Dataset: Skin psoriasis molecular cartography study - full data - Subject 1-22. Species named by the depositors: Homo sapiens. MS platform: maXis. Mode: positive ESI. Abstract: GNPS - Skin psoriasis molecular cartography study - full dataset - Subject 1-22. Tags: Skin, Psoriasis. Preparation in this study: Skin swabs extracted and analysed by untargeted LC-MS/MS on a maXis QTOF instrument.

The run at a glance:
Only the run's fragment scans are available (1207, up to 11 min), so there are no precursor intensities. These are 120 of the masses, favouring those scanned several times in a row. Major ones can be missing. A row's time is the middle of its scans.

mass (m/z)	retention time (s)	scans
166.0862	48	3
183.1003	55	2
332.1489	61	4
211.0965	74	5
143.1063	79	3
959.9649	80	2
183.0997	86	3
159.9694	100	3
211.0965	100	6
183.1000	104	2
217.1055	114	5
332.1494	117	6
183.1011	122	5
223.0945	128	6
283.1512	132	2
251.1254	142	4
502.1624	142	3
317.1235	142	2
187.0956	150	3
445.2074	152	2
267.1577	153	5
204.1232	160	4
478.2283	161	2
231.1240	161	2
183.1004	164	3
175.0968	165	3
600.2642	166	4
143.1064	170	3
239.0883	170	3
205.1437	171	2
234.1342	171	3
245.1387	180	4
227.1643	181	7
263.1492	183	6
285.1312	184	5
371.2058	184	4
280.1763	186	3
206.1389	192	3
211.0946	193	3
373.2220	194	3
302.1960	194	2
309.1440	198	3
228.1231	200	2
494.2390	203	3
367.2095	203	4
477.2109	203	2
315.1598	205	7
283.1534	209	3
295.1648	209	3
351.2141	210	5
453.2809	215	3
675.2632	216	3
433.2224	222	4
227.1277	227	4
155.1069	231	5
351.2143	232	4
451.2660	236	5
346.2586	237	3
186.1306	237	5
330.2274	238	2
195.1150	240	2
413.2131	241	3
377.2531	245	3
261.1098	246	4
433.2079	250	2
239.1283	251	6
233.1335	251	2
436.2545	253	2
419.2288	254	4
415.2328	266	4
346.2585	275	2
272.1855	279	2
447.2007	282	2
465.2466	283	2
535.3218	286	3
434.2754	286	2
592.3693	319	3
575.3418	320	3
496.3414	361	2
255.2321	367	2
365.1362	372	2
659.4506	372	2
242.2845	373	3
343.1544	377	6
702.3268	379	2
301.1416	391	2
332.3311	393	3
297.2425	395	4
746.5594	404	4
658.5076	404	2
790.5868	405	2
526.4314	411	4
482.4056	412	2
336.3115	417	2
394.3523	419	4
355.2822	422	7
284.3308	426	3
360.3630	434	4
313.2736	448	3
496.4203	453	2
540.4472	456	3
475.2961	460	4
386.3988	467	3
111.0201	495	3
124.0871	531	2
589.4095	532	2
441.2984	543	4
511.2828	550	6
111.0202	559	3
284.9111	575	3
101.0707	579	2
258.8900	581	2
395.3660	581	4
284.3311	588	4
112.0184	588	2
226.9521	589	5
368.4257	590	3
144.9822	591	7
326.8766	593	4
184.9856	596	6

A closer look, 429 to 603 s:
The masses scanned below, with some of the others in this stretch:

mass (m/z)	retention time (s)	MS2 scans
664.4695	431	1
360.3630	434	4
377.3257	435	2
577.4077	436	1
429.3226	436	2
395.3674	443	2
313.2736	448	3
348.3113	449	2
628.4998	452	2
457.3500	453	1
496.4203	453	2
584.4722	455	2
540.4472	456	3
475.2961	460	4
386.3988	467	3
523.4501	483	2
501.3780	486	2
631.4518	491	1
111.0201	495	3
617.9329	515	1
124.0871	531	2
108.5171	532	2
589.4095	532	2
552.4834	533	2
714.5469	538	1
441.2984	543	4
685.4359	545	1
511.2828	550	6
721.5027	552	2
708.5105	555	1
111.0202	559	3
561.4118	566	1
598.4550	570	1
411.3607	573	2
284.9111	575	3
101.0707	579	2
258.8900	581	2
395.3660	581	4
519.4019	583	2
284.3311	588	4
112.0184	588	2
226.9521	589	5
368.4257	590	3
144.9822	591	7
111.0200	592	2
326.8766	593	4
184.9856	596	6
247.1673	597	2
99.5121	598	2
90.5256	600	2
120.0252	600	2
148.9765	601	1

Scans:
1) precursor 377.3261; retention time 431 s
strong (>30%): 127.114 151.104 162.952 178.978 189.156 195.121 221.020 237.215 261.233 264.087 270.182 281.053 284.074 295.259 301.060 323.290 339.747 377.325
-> Composition C21H45O5+; not identified further. A better scan would help confirm this. Much of the strong signal is not assigned to this ion.

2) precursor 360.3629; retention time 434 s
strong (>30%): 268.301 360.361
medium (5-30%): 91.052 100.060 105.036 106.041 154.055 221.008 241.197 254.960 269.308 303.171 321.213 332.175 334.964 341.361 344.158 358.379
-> Tentatively Cetalkonium, CCCCCCCCCCCCCCCC[N+](C)(C)Cc1ccccc1 or a related isomer (C25H46N, [M]+).

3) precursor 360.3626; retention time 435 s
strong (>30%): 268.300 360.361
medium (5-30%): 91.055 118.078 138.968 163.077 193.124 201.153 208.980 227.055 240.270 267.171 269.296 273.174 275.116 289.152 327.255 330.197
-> Tentatively Cetalkonium, CCCCCCCCCCCCCCCC[N+](C)(C)Cc1ccccc1 or a related isomer (C25H46N, [M]+).

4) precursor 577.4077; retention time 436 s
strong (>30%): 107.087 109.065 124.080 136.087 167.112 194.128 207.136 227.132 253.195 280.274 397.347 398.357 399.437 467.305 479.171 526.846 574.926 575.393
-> Tentative composition C34H57O7+. A better scan would help confirm this. Much of the strong signal is not assigned to this ion.

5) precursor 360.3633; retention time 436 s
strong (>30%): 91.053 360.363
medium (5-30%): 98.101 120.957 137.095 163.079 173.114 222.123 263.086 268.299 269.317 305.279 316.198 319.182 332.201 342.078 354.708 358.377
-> Tentative composition C25H46N+. Much of the strong signal is not assigned to this ion.

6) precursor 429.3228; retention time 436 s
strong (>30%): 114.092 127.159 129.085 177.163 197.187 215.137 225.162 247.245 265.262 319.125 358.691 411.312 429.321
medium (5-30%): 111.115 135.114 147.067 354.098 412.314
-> Tentative composition C24H45O6+. A better scan would help confirm this. Much of the strong signal is not assigned to this ion.

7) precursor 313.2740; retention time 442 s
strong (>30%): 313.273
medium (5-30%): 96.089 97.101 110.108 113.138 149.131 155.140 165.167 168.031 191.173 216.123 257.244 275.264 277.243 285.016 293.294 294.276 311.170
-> Tentative composition C19H37O3+. A better scan would help confirm this. Much of the strong signal is not assigned to this ion.

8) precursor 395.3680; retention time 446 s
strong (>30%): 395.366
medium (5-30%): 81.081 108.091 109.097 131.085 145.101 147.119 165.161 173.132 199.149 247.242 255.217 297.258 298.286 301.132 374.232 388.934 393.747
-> Tentative composition C29H47+. A better scan would help confirm this.

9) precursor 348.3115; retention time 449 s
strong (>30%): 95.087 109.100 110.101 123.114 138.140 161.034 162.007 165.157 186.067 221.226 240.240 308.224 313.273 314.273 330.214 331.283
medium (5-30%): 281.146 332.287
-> Tentatively the lipid MG 16:0 (C19H38O4, [M+NH4]+). Much of the strong signal is not assigned to this ion.

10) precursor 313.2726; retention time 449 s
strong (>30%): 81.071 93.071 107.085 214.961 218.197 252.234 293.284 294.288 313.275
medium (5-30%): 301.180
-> Tentative composition C19H37O3+. May be an in-source fragment.

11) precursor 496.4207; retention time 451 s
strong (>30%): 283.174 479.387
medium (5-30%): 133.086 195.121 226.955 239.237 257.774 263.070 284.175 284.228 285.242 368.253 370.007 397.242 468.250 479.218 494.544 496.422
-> Ion C26H58NO7+, likely [M+NH4]+ of C26H54O7; structure open.

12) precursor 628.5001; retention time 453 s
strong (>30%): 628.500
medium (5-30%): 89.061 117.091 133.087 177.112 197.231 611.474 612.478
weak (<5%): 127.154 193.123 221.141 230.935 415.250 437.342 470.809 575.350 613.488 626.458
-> Tentatively CCCCCCCCCCCCCCOCCOCCOCCOCCOCCOCCOCCOCCOCCO or a related isomer (C32H66O10, [M+NH4]+).
Fragment ions:
628.500: C32H70NO10+ (precursor)
611.474: C32H67O10+
415.250: C18H39O10+
221.141: C13H19NO2+•
193.123: C12H17O2+
177.112: C8H17O4+
133.087: C6H13O3+
117.091: C6H13O2+
89.061: C4H9O2+

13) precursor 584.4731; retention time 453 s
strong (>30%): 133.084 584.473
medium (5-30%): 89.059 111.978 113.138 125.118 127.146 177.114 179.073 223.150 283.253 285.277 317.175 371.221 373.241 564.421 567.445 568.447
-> Tentative composition C30H66NO9+. A better scan would help confirm this.

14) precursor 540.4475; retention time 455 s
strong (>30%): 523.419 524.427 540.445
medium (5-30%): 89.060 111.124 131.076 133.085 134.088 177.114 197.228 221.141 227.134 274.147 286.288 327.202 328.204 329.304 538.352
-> Tentative composition C28H62NO8+. Likely class: Organooxygen compounds. A better scan would help confirm this.
Fragment ions:
540.445: C28H62NO8+ (precursor)
523.419: C28H59O8+
327.202: C14H31O8+

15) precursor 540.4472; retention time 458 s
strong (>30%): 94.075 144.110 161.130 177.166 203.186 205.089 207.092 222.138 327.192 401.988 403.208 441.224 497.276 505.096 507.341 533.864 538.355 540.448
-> Tentative composition C28H62NO8+. A better scan would help confirm this. Much of the strong signal is not assigned to this ion.

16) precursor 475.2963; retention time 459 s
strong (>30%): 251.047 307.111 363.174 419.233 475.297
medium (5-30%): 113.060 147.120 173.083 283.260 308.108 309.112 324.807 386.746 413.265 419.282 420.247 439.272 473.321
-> Tentative composition C28H44O4P+. Likely class: Organic phosphoric acids and derivatives.
Fragment ions:
475.297: C28H44O4P+ (precursor)
419.233: C24H36O4P+
363.174: C20H28O4P+
307.111: C16H20O4P+
251.047: C12H12O4P+
Chance of each structure for C28H43O4P [M+H]+:
CC(C)(C)CC(C)(C)c1ccc(OP(=O)(O)Oc2ccc(C(C)(C)CC(C)(C)C)cc2)cc1: 6%
bis(2,4-ditert-butylphenyl) hydrogen phosphate, CC(C)(C)c1ccc(OP(=O)(O)Oc2ccc(C(C)(C)C)cc2C(C)(C)C)c(C(C)(C)C)c1: 6%
none of these: 88%

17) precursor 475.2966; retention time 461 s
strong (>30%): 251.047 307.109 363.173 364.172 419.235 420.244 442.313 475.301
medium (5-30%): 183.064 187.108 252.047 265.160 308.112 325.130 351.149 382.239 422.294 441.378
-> Formula candidates: C27H43N2O3S+ 0.12. Mass differences fit C4H8 to 419.235.

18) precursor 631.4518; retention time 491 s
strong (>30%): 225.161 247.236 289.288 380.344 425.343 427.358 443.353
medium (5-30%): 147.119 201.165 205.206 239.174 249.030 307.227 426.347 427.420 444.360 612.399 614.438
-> No annotation.

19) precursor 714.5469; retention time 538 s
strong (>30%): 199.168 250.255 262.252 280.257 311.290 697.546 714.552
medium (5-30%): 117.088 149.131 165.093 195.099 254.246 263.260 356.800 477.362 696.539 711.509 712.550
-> Tentative composition C40H76NO9+. A better scan would help confirm this.

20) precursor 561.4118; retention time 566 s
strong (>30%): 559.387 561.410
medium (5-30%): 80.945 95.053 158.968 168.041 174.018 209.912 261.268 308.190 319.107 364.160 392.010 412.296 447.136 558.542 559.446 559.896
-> Unknown.

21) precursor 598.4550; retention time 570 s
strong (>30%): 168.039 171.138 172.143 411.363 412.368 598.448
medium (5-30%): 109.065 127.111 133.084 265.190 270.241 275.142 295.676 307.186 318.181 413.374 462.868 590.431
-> Not annotated.

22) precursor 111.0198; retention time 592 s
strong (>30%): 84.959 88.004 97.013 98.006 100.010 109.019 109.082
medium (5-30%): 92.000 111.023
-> Tentative composition C2H8O3P+. A better scan would help confirm this.

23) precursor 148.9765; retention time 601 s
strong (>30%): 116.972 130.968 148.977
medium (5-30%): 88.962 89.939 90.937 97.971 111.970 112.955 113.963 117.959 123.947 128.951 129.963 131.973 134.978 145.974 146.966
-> Likely inorganic or metal-containing ion. A better scan would help confirm this.

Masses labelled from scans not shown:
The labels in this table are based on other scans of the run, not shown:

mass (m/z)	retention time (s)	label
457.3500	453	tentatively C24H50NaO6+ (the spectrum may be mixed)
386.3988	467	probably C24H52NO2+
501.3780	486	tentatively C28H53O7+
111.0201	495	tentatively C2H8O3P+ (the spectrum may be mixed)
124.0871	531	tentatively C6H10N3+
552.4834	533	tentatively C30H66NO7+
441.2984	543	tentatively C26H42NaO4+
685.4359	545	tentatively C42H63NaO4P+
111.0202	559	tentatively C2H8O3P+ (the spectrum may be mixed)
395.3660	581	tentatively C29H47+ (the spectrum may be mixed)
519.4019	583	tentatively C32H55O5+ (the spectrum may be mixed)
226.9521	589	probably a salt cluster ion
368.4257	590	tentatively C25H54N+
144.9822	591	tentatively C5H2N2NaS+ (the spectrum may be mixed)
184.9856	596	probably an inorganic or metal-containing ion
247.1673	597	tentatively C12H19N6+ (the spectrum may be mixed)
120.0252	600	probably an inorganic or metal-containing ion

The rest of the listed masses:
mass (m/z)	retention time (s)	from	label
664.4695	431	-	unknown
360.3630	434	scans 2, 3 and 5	tentatively Cetalkonium or an isomer, C25H46N [M]+, usually a lab contaminant
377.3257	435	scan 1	probably C21H45O5+ (the spectrum may be mixed), in a PEG-type series, so probably a contaminant
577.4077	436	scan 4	tentatively C34H57O7+ (the spectrum may be mixed)
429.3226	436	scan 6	tentatively C24H45O6+ (the spectrum may be mixed)
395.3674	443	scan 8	tentatively C29H47+
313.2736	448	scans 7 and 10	tentatively C19H37O3+ (the spectrum may be mixed)
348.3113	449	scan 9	tentatively MG 16:0, C19H38O4 [M+NH4]+ (the spectrum may be mixed)
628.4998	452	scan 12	tentatively CCCCCCCCCCCCCCOCCOCCOCCOCCOCCOCCOCCOCCOCCO or an isomer, C32H66O10 [M+NH4]+, usually a lab contaminant
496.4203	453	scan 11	probably C26H54O7 [M+NH4]+, in a PEG-type series, so probably a contaminant
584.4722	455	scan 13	tentatively C30H66NO9+, in a PEG-type series, so probably a contaminant
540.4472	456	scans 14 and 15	tentatively C28H62NO8+, in a PEG-type series, so probably a contaminant
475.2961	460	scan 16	tentatively C28H44O4P+
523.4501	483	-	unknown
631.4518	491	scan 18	unknown
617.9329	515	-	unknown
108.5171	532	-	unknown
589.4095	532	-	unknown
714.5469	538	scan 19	tentatively C40H76NO9+
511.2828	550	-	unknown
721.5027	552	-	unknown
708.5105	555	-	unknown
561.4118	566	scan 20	unknown
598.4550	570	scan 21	unknown
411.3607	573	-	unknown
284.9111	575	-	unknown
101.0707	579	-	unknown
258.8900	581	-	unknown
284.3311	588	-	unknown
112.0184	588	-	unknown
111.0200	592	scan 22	tentatively C2H8O3P+
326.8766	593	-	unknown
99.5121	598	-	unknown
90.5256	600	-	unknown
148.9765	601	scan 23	probably an inorganic or metal-containing ion